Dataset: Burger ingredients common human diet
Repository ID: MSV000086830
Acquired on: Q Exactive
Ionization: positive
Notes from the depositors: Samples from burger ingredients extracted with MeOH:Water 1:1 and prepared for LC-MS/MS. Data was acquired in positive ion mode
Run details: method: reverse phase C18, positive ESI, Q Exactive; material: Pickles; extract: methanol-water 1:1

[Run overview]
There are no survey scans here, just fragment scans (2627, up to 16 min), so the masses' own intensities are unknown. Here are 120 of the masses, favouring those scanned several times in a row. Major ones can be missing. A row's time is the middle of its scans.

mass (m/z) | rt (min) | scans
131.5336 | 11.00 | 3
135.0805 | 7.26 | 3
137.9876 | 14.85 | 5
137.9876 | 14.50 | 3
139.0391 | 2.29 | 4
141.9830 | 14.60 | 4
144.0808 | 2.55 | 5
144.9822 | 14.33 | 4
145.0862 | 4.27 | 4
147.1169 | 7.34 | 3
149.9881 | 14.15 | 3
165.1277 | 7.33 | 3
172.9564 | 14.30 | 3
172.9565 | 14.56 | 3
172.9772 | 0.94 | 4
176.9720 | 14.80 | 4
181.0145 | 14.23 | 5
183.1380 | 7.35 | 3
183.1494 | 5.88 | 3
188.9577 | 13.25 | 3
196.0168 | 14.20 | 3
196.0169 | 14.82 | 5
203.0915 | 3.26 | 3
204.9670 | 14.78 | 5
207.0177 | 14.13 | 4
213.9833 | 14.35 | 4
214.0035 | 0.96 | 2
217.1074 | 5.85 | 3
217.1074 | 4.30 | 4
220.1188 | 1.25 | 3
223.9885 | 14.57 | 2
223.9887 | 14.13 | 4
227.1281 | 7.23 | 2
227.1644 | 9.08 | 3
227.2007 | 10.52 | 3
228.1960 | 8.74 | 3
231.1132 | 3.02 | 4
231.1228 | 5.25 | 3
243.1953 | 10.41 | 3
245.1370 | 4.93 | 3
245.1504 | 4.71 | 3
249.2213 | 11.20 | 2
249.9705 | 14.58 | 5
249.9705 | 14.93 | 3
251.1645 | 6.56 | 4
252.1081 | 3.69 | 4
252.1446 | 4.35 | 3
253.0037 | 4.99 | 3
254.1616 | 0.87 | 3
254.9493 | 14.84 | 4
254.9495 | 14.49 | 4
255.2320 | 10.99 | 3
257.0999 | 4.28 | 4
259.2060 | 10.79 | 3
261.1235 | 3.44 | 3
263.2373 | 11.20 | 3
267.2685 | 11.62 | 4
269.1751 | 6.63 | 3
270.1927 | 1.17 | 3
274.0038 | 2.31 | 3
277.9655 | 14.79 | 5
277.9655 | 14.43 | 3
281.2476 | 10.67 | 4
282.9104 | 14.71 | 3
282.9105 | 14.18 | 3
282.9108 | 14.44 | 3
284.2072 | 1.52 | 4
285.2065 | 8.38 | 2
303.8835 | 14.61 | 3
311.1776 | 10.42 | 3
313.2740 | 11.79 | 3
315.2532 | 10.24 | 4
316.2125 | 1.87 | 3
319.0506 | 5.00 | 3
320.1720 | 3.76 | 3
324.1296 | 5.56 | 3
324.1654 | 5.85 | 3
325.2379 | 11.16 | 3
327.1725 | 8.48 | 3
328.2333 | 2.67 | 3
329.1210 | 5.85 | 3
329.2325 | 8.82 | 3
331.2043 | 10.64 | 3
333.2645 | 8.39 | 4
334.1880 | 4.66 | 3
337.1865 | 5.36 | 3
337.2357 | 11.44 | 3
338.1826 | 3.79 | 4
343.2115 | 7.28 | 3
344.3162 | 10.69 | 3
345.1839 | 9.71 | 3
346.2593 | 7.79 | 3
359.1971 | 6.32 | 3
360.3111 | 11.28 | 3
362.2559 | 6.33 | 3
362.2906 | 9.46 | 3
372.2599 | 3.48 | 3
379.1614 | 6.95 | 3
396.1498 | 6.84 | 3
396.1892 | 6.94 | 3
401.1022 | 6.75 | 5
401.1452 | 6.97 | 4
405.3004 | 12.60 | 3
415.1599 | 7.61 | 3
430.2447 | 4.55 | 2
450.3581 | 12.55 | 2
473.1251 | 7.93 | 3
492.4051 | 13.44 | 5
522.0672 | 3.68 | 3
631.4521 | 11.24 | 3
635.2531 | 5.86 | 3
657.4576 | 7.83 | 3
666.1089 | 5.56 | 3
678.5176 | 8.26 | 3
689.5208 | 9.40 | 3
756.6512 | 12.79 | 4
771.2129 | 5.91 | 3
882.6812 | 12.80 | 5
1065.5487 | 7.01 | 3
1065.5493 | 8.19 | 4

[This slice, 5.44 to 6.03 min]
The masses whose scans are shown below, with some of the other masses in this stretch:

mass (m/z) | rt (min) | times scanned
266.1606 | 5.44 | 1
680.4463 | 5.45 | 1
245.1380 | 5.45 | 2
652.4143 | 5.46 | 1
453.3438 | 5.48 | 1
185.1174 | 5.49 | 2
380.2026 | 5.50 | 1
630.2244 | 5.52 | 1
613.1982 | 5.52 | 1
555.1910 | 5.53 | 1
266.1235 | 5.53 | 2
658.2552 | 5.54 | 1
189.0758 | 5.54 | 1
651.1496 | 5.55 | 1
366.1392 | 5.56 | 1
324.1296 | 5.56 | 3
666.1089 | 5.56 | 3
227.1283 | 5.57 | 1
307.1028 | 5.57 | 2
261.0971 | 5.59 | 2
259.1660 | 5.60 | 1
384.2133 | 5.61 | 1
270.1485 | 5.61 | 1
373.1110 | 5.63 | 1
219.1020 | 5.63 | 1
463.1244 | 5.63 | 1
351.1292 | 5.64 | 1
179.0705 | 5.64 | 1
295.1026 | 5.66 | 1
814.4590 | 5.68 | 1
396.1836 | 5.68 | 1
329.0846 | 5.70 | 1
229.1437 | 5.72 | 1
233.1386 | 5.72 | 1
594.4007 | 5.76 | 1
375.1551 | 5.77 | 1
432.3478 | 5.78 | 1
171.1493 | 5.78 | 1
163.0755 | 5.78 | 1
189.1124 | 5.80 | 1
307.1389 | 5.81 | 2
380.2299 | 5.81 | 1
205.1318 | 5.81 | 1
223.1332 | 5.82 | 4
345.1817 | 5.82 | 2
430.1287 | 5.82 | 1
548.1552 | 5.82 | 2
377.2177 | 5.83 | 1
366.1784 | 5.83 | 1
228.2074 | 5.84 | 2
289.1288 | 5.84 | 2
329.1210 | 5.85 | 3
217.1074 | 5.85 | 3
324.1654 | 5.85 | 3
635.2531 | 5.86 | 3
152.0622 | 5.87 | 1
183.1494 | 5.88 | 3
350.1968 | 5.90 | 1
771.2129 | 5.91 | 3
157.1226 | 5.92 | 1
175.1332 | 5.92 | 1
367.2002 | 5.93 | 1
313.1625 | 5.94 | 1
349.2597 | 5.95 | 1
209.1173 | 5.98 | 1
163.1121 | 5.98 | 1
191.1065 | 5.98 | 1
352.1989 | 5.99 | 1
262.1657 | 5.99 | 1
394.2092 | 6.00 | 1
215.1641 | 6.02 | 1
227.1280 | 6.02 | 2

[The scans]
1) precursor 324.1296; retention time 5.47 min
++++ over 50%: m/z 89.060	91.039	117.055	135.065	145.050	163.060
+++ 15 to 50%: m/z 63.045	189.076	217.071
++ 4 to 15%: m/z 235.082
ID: The ion is C12H22NO9+. Class: Carboxylic acids and derivatives.
Peaks: m/z 63.045 C2H7O2+; m/z 89.060 C4H9O2+; m/z 91.039 C3H7O3+; m/z 117.055 C5H9O3+; m/z 135.065 C5H11O4+; m/z 145.050 C6H9O4+; m/z 163.060 C6H11O5+; m/z 189.076 C8H13O5+; m/z 217.071 C9H13O6+; m/z 235.082 C9H15O7+ (C3H7NO2 lost)

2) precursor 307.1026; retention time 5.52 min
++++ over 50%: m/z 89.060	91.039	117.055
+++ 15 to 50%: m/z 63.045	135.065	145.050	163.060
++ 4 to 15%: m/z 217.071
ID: The ion is C12H19O9+. Class: Carboxylic acids and derivatives.
Peaks: m/z 63.045 C2H7O2+; m/z 89.060 C4H9O2+; m/z 91.039 C3H7O3+; m/z 117.055 C5H9O3+; m/z 135.065 C5H11O4+; m/z 145.050 C6H9O4+; m/z 163.060 C6H11O5+; m/z 217.071 C9H13O6+ (C3H6O3 lost)

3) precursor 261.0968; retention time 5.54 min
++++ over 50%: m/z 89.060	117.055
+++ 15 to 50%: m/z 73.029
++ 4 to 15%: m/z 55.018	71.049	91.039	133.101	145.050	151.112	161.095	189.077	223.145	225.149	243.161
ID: Likely formula C11H16O7 ([M+H]+, ion C11H17O7+).
Peaks: m/z 55.018 C3H3O+; m/z 71.049 C4H7O+; m/z 73.029 C3H5O2+; m/z 89.060 C4H9O2+; m/z 91.039 C3H7O3+; m/z 117.055 C5H9O3+; m/z 145.050 C6H9O4+; m/z 189.077 C8H13O5+ (C3H4O2 lost)
Chance of each structure for C11H16O7 [M+H]+: CC1OC(=O)C(C)OC(=O)C(C)OC(=O)C(C)O1 (in silico) (0.19); other (0.81)

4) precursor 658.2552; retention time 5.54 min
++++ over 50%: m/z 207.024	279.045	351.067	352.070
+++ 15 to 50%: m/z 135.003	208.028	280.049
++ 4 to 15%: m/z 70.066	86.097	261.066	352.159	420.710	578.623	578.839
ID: By mass alone: 86.097 C5H12N+, 70.066 C4H8N+. No formula scored well. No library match.

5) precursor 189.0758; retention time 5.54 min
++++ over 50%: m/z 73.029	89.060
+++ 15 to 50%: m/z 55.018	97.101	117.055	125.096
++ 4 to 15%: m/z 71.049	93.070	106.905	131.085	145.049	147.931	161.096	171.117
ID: Best ion formula, uncertain: C8H13O5+.
Peaks: m/z 55.018 C3H3O+; m/z 71.049 C4H7O+; m/z 73.029 C3H5O2+; m/z 89.060 C4H9O2+; m/z 93.070 C7H9+ (CH4O5 lost); m/z 117.055 C5H9O3+ (C3H4O2 lost); m/z 145.049 C6H9O4+ (C2H4O lost)

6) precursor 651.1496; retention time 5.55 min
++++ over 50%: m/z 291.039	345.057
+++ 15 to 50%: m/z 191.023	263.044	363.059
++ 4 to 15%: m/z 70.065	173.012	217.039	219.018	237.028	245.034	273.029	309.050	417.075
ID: By mass alone: 70.065 C4H8N+. No formula scored well. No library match.

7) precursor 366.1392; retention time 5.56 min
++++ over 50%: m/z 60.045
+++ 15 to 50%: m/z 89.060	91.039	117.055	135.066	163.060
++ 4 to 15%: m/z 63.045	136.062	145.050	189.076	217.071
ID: Precursor loses C8H13NO5 to 163.060. Formula candidates: C14H24NO10+, score 0.80. Under C14H24NO10+: assigned product ions: 217.071 C9H13O6+, 189.076 C8H13O5+, 163.060 C6H11O5+, 145.050 C6H9O4+, 135.066 C5H11O4+, 117.055 C5H9O3+, 91.039 C3H7O3+, 89.060 C4H9O2+, 63.045 C2H7O2+, 60.045 C2H6NO+. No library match.

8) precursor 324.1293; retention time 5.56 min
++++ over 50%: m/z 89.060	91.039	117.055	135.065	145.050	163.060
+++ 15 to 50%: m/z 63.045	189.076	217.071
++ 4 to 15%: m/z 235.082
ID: The ion is C12H22NO9+. Class: Carboxylic acids and derivatives.
Peaks: m/z 63.045 C2H7O2+; m/z 89.060 C4H9O2+; m/z 91.039 C3H7O3+; m/z 117.055 C5H9O3+; m/z 135.065 C5H11O4+; m/z 145.050 C6H9O4+; m/z 163.060 C6H11O5+; m/z 189.076 C8H13O5+; m/z 217.071 C9H13O6+; m/z 235.082 C9H15O7+ (C3H7NO2 lost)

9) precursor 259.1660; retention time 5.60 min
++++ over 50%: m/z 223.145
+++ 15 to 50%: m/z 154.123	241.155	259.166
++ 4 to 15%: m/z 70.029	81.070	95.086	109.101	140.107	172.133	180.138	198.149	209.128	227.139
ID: Likely formula C12H22N2O4 ([M+H]+, ion C12H23N2O4+). Class: Fatty Acyls.
Peaks: m/z 70.029 C3H4NO+; m/z 81.070 C6H9+; m/z 95.086 C7H11+; m/z 109.101 C8H13+; m/z 140.107 C8H14NO+; m/z 154.123 C9H16NO+; m/z 172.133 C9H18NO2+ (C3H5NO2 lost); m/z 180.138 C11H18NO+ (CH5NO3 lost); m/z 198.149 C11H20NO2+ (CH3NO2 lost); m/z 209.128 C11H17N2O2+; m/z 223.145 C12H19N2O2+ (2 H2O lost); m/z 227.139 C11H19N2O3+ (CH4O lost); m/z 241.155 C12H21N2O3+ (H2O lost); m/z 259.166 C12H23N2O4+ precursor

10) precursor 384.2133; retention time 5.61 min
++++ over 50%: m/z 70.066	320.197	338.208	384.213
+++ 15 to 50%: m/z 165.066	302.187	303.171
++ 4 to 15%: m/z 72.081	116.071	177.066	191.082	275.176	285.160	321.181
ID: Likely formula C18H29N3O6 ([M+H]+, ion C18H30N3O6+). Class: Carboxylic acids and derivatives.
Peaks: m/z 70.066 C4H8N+; m/z 72.081 C4H10N+; m/z 116.071 C5H10NO2+; m/z 165.066 C8H9N2O2+; m/z 177.066 C9H9N2O2+; m/z 191.082 C10H11N2O2+; m/z 275.176 C16H23N2O2+; m/z 285.160 C17H21N2O2+; m/z 302.187 C17H24N3O2+; m/z 303.171 C17H23N2O3+; m/z 320.197 C17H26N3O3+ (CH2O2 + H2O lost); m/z 321.181 C17H25N2O4+ (CH5NO2 lost); m/z 338.208 C17H28N3O4+ (CH2O2 lost); m/z 384.213 C18H30N3O6+ precursor

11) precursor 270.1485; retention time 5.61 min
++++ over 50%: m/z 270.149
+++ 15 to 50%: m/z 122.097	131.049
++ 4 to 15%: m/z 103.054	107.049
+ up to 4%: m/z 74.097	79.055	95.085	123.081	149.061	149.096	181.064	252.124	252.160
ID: Likely formula C17H19NO2 ([M+H]+, ion C17H20NO2+).
Peaks: m/z 74.097 C4H12N+; m/z 79.055 C6H7+; m/z 95.085 C7H11+; m/z 103.054 C8H7+; m/z 107.049 C7H7O+; m/z 122.097 C8H12N+; m/z 123.081 C8H11O+; m/z 131.049 C9H7O+; m/z 149.061 C9H9O2+; m/z 149.096 C10H13O+; m/z 270.149 C17H20NO2+ precursor

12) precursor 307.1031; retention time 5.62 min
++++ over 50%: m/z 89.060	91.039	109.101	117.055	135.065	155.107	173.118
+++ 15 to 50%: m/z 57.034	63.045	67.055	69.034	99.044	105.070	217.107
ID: Formula only (level 4): ion C12H19O9+; adduct uncertain.
Peaks: m/z 57.034 C3H5O+; m/z 63.045 C2H7O2+; m/z 67.055 C5H7+; m/z 69.034 C4H5O+; m/z 89.060 C4H9O2+; m/z 91.039 C3H7O3+; m/z 99.044 C5H7O2+; m/z 105.070 C8H9+; m/z 109.101 C8H13+; m/z 117.055 C5H9O3+; m/z 135.065 C5H11O4+; m/z 155.107 C9H15O2+; m/z 173.118 C9H17O3+; m/z 217.107 C10H17O5+ (C2H2O4 lost)

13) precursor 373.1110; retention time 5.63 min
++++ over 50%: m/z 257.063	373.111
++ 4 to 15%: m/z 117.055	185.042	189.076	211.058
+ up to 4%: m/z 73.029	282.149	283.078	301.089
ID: Likely formula C14H22O10 ([M+Na]+, ion C14H22NaO10+).
Peaks: m/z 117.055 C5H9O3+; m/z 185.042 C6H10NaO5+; m/z 189.076 C8H13O5+; m/z 211.058 C8H12NaO5+; m/z 257.063 C9H14NaO7+; m/z 301.089 C11H18NaO8+ (C3H4O2 lost); m/z 373.111 C14H22NaO10+ precursor
Chance of each structure for C14H22O10 [M+Na]+: CC(O)C(=O)OC(C)C(=O)OCCOC(=O)C(C)OC(=O)C(C)O (0.08); bis[2-(2-hydroxypropanoyloxy)ethyl] butanedioate, CC(O)C(=O)OCCOC(=O)CCC(=O)OCCOC(=O)C(C)O (0.04); bis[1-(2-hydroxyethoxy)-1-oxopropan-2-yl] butanedioate, CC(OC(=O)CCC(=O)OC(C)C(=O)OCCO)C(=O)OCCO (0.03); other (0.85)

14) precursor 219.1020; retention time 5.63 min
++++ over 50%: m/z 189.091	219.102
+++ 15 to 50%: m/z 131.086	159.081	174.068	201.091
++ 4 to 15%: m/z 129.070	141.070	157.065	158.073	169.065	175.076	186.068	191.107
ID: The ion is C13H15O3+.
Peaks: m/z 129.070 C10H9+ (C3H6O3 lost); m/z 131.086 C10H11+ (C3H4O3 lost); m/z 141.070 C11H9+ (C2H6O3 lost); m/z 157.065 C11H9O+ (C2H6O2 lost); m/z 159.081 C11H11O+ (C2H4O2 lost); m/z 169.065 C12H9O+; m/z 174.068 C11H10O2+•; m/z 175.076 C11H11O2+ (C2H4O lost); m/z 189.091 C12H13O2+ (CH2O lost); m/z 191.107 C12H15O2+ (CO lost); m/z 201.091 C13H13O2+ (H2O lost); m/z 219.102 C13H15O3+ precursor

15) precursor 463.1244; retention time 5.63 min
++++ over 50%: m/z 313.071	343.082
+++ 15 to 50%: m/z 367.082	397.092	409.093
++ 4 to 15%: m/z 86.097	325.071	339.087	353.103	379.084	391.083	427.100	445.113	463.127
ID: The ion is C22H23O11+. Class: Flavonoids.
Peaks: m/z 313.071 C17H13O6+; m/z 325.071 C18H13O6+; m/z 339.087 C19H15O6+; m/z 343.082 C18H15O7+; m/z 353.103 C20H17O6+; m/z 367.082 C20H15O7+; m/z 391.083 C22H15O7+; m/z 397.092 C21H17O8+; m/z 409.093 C22H17O8+ (3 H2O lost); m/z 445.113 C22H21O10+ (H2O lost); m/z 463.127 C22H23O11+ precursor

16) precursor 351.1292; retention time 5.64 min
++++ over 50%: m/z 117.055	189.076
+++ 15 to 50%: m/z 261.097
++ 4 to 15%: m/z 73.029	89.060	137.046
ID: Comes out with scan 13, and the two masses fit one molecule, C14H22O10, as [M+Na]+ there and [M+H]+ here. So this ion is probably C14H23O10+.
Peaks: m/z 73.029 C3H5O2+; m/z 89.060 C4H9O2+; m/z 117.055 C5H9O3+; m/z 189.076 C8H13O5+; m/z 261.097 C11H17O7+ (C3H6O3 lost)

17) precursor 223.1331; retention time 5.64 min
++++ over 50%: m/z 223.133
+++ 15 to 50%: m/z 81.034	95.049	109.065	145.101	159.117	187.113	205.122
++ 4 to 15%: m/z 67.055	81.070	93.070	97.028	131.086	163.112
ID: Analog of Rupestonic acid (C=C(C(=O)O)C1CCC(C)C2CC(=O)C(C)=C2C1); mass difference -26.0157, -C2H2. (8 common, 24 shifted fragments) That gives C13H18O3 ([M+H]+). The link is tentative.
Peaks: m/z 67.055 C5H7+; m/z 81.070 C6H9+; m/z 93.070 C7H9+; m/z 95.049 C6H7O+; m/z 97.028 C5H5O2+; m/z 109.065 C7H9O+; m/z 131.086 C10H11+ (C3H8O3 lost); m/z 145.101 C11H13+ (C2H6O3 lost); m/z 159.117 C12H15+ (CH2O2 + H2O lost); m/z 163.112 C11H15O+ (C2H4O2 lost); m/z 187.113 C13H15O+ (2 H2O lost); m/z 205.122 C13H17O2+ (H2O lost); m/z 223.133 C13H19O3+ precursor

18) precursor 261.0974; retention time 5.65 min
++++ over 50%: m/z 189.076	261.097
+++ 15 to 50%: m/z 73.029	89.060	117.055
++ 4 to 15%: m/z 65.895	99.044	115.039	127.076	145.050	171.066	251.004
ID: Best ion formula, uncertain: C11H17O7+.
Peaks: m/z 73.029 C3H5O2+; m/z 89.060 C4H9O2+; m/z 99.044 C5H7O2+; m/z 115.039 C5H7O3+; m/z 117.055 C5H9O3+; m/z 127.076 C7H11O2+; m/z 145.050 C6H9O4+; m/z 171.066 C8H11O4+ (C3H6O3 lost); m/z 189.076 C8H13O5+ (C3H4O2 lost); m/z 261.097 C11H17O7+ precursor

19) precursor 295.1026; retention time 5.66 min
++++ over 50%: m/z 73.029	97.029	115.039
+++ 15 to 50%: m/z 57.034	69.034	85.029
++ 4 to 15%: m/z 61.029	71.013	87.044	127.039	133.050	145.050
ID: The ion is C11H19O9+.
Peaks: m/z 57.034 C3H5O+; m/z 61.029 C2H5O2+; m/z 69.034 C4H5O+; m/z 71.013 C3H3O2+; m/z 73.029 C3H5O2+; m/z 85.029 C4H5O2+; m/z 87.044 C4H7O2+; m/z 97.029 C5H5O2+; m/z 115.039 C5H7O3+; m/z 127.039 C6H7O3+; m/z 133.050 C5H9O4+; m/z 145.050 C6H9O4+

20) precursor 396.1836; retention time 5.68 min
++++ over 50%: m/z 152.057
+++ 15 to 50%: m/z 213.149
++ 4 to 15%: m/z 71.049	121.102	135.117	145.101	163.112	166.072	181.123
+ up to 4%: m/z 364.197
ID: By mass alone: 166.072 C6H8N5O+, 163.112 C11H15O+, 71.049 C4H7O+. No formula scored well. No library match.

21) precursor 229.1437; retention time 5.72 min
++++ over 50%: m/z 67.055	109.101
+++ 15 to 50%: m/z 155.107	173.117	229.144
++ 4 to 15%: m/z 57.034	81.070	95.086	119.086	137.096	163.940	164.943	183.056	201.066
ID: Likely formula C12H20O4 ([M+H]+, ion C12H21O4+).
Peaks: m/z 57.034 C3H5O+; m/z 67.055 C5H7+; m/z 81.070 C6H9+; m/z 95.086 C7H11+; m/z 109.101 C8H13+; m/z 119.086 C9H11+; m/z 137.096 C9H13O+ (C3H8O3 lost); m/z 155.107 C9H15O2+ (C3H6O2 lost); m/z 173.117 C9H17O3+ (C3H4O lost); m/z 229.144 C12H21O4+ precursor

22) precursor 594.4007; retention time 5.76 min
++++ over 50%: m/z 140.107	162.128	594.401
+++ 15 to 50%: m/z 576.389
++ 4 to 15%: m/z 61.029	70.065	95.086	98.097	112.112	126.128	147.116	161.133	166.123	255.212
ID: The ion is C33H56NO8+. Class: Steroids and steroid derivatives.
Peaks: m/z 61.029 C2H5O2+; m/z 70.065 C4H8N+; m/z 95.086 C7H11+; m/z 98.097 C6H12N+; m/z 112.112 C7H14N+; m/z 126.128 C8H16N+; m/z 140.107 C8H14NO+; m/z 147.116 C11H15+; m/z 161.133 C12H17+; m/z 162.128 C11H16N+; m/z 166.123 C10H16NO+; m/z 255.212 C19H27+; m/z 576.389 C33H54NO7+ (H2O lost); m/z 594.401 C33H56NO8+ precursor

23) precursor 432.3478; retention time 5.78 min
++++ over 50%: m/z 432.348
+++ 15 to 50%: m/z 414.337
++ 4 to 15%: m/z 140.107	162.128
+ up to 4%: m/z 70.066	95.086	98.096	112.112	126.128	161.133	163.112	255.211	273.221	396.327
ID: Likely formula C27H45NO3 ([M+H]+, ion C27H46NO3+). Class: Steroids and steroid derivatives.
Peaks: m/z 70.066 C4H8N+; m/z 95.086 C7H11+; m/z 98.096 C6H12N+; m/z 112.112 C7H14N+; m/z 126.128 C8H16N+; m/z 140.107 C8H14NO+; m/z 161.133 C12H17+; m/z 162.128 C11H16N+; m/z 163.112 C11H15O+; m/z 255.211 C19H27+; m/z 273.221 C19H29O+; m/z 396.327 C27H42NO+ (2 H2O lost); m/z 414.337 C27H44NO2+ (H2O lost); m/z 432.348 C27H46NO3+ precursor

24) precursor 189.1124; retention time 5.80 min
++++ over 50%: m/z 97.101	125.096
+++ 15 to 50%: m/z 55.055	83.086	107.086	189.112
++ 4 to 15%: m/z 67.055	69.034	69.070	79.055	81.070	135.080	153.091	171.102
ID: Neutral formula C9H16O4 ([M+H]+); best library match Azelaic acid, SMILES C(=O)(O)CCCCCCCC(=O)O. Lipid shorthand: FA 9:1;O2.
Peaks: m/z 55.055 C4H7+; m/z 67.055 C5H7+; m/z 69.034 C4H5O+; m/z 69.070 C5H9+; m/z 79.055 C6H7+; m/z 81.070 C6H9+; m/z 83.086 C6H11+; m/z 97.101 C7H13+ (C2H4O4 lost); m/z 107.086 C8H11+; m/z 125.096 C8H13O+ (CH2O2 + H2O lost); m/z 135.080 C9H11O+ (3 H2O lost); m/z 153.091 C9H13O2+ (2 H2O lost); m/z 171.102 C9H15O3+ (H2O lost); m/z 189.112 C9H17O4+ precursor

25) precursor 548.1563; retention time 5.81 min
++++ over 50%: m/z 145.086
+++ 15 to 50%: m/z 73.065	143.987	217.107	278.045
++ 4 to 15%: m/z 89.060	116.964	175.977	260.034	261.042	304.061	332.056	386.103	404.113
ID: By mass alone: 145.086 C7H13O3+, 89.060 C4H9O2+, 73.065 C4H9O+. No formula scored well. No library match.

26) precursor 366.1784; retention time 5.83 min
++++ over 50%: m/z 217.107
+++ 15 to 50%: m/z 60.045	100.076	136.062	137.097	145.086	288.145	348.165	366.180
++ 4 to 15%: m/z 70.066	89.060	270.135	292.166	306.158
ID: Precursor loses C2H4O2 to 306.158. By mass alone: 145.086 C7H13O3+, 137.097 C9H13O+, 136.062 C5H6N5+, 100.076 C5H10NO+, 89.060 C4H9O2+, 70.066 C4H8N+, 60.045 C2H6NO+. No formula scored well. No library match.

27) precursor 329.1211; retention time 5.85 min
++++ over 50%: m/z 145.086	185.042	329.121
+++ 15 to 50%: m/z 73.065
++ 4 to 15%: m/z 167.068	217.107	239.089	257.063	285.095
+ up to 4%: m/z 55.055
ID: Likely formula C13H22O8 ([M+Na]+, ion C13H22NaO8+).
Peaks: m/z 55.055 C4H7+; m/z 73.065 C4H9O+; m/z 145.086 C7H13O3+; m/z 167.068 C7H12NaO3+; m/z 185.042 C6H10NaO5+; m/z 217.107 C10H17O5+; m/z 239.089 C10H16NaO5+ (C3H6O3 lost); m/z 257.063 C9H14NaO7+ (C4H8O lost); m/z 285.095 C11H18NaO7+ (C2H4O lost); m/z 329.121 C13H22NaO8+ precursor

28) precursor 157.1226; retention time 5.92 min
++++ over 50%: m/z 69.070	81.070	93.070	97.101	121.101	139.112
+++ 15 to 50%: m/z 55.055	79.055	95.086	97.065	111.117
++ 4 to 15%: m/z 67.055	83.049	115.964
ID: The ion is C9H17O2+. Class: Lactones.
Peaks: m/z 55.055 C4H7+; m/z 67.055 C5H7+ (C4H10O2 lost); m/z 69.070 C5H9+ (C4H8O2 lost); m/z 79.055 C6H7+; m/z 81.070 C6H9+ (C3H8O2 lost); m/z 83.049 C5H7O+ (C4H10O lost); m/z 93.070 C7H9+; m/z 95.086 C7H11+ (C2H6O2 lost); m/z 97.065 C6H9O+ (C3H8O lost); m/z 97.101 C7H13+ (C2H4O2 lost); m/z 111.117 C8H15+ (CH2O2 lost); m/z 139.112 C9H15O+ (H2O lost)

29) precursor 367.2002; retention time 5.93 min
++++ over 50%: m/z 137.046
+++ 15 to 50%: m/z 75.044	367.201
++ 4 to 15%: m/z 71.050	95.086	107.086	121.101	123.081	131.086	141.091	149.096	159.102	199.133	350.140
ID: By mass alone: 159.102 C8H15O3+, 149.096 C10H13O+, 141.091 C8H13O2+, 137.046 C5H5N4O+, 107.086 C8H11+, 95.086 C7H11+, 75.044 C3H7O2+, 71.050 C4H7O+. Formula candidates: C14H31N4O5S+, score 0.28. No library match.

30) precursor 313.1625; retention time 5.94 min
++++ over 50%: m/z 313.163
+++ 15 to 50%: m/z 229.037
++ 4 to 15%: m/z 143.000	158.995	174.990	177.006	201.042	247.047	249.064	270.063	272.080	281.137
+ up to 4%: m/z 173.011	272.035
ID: Best ion formula, uncertain: C14H26NaO6+. The call may need more than this one scan.

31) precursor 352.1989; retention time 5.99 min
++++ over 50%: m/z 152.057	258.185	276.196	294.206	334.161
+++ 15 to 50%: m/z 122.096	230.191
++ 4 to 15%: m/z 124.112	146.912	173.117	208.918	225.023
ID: By mass alone: 173.117 C9H17O3+, 124.112 C8H14N+, 122.096 C8H12N+. No formula scored well. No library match.

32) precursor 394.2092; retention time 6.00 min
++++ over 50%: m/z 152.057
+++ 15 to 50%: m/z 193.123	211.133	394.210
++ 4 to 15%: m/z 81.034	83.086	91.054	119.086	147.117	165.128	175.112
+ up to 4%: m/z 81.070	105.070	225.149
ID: Best ion formula, uncertain: C18H28N5O5+.
Peaks: m/z 81.034 C5H5O+; m/z 83.086 C6H11+; m/z 91.054 C7H7+; m/z 119.086 C9H11+; m/z 147.117 C11H15+; m/z 152.057 C5H6N5O+; m/z 165.128 C11H17O+; m/z 175.112 C12H15O+; m/z 193.123 C12H17O2+; m/z 211.133 C12H19O3+; m/z 394.210 C18H28N5O5+ precursor

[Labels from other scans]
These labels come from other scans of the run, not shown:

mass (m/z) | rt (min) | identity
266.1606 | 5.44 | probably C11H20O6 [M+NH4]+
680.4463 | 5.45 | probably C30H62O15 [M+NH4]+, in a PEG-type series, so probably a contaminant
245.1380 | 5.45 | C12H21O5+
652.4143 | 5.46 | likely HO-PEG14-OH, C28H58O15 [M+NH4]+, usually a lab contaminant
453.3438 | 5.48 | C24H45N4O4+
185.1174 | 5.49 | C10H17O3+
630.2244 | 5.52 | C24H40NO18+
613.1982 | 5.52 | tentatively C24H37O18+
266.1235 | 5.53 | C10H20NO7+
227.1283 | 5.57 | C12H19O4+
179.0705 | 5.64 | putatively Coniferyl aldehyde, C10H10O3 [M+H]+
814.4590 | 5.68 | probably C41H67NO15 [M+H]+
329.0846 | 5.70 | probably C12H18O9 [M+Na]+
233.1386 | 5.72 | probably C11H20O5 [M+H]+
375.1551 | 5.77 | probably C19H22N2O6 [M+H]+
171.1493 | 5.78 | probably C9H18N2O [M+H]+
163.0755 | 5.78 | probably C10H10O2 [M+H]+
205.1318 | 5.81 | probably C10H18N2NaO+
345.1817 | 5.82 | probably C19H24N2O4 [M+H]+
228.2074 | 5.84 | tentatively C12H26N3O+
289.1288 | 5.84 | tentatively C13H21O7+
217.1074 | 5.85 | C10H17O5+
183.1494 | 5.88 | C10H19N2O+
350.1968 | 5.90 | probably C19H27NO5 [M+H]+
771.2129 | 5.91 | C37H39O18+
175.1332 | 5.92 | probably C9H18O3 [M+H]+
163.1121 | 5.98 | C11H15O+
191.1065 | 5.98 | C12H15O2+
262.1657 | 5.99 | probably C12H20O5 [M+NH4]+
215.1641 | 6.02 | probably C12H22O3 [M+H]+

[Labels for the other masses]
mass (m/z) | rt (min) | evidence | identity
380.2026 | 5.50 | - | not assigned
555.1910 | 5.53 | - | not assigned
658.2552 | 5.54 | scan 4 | not assigned
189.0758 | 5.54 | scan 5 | tentatively C8H13O5+
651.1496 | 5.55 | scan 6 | not assigned
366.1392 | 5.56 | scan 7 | not assigned
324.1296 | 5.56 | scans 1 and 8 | C12H22NO9+
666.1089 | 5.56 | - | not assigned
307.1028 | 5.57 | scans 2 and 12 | C12H19O9+
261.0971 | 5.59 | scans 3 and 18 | probably C11H16O7 [M+H]+
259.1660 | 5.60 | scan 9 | probably C12H22N2O4 [M+H]+
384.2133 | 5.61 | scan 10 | probably C18H29N3O6 [M+H]+
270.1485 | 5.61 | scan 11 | probably C17H19NO2 [M+H]+
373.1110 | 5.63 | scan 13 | probably C14H22O10 [M+Na]+
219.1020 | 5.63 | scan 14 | C13H15O3+
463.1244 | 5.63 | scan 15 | C22H23O11+
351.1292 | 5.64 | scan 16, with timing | probably [M+H]+ of the molecule that gives 373.1110 (C14H22O10)
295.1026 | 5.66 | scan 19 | C11H19O9+
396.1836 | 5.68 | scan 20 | not assigned
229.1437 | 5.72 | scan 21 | probably C12H20O4 [M+H]+
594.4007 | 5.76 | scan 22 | C33H56NO8+
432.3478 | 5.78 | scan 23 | probably C27H45NO3 [M+H]+
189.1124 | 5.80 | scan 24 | putatively Azelaic acid, C9H16O4 [M+H]+
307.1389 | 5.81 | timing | probably [M+H]+ of the molecule that gives 329.1210 (C13H22O8)
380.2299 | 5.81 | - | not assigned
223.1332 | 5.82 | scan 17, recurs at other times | probably C13H18O3 [M+H]+ (perhaps background, or a peak's tail)
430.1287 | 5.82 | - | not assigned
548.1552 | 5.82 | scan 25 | not assigned
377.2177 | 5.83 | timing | probably [2M+H]+ of the molecule that gives 189.1124 (putatively Azelaic acid)
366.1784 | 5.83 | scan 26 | not assigned
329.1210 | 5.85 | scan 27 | probably C13H22O8 [M+Na]+
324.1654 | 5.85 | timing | probably [M+NH4]+ of the molecule that gives 329.1210 (C13H22O8)
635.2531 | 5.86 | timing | probably [2M+Na]+ of the molecule that gives 329.1210 (C13H22O8)
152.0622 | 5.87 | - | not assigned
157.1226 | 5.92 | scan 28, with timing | probably [M+H-H2O]+ of the molecule that gives 175.1332 (C9H18O3)
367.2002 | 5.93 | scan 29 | not assigned
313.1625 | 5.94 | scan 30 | tentatively C14H26NaO6+
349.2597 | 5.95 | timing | probably [2M+H]+ of the molecule that gives 175.1332 (C9H18O3)
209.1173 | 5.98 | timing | probably [M+H-2H2O]+ of the molecule that gives 262.1657 (C12H20O5)
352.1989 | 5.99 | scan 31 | not assigned
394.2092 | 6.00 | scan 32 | tentatively C18H28N5O5+
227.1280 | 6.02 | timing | probably [M+H-H2O]+ of the molecule that gives 262.1657 (C12H20O5)

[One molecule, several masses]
- At 5.63 min, 2 masses probably come from one molecule, C14H22O10: 373.1110 [M+Na]+ and 351.1292 [M+H]+.
- At 5.80 min, 2 masses probably come from one molecule, putatively Azelaic acid (C9H16O4): 189.1124 [M+H]+ and 377.2177 [2M+H]+.
- At 5.85 min, 4 masses probably come from one molecule, C13H22O8: 329.1210 [M+Na]+, 307.1389 [M+H]+, 324.1654 [M+NH4]+ and 635.2531 [2M+Na]+.
- At 5.92 min, 3 masses probably come from one molecule, C9H18O3: 175.1332 [M+H]+, 157.1226 [M+H-H2O]+ and 349.2597 [2M+H]+.
- At 5.99 min, 3 masses probably come from one molecule, C12H20O5: 262.1657 [M+NH4]+, 227.1280 [M+H-H2O]+ and 209.1173 [M+H-2H2O]+.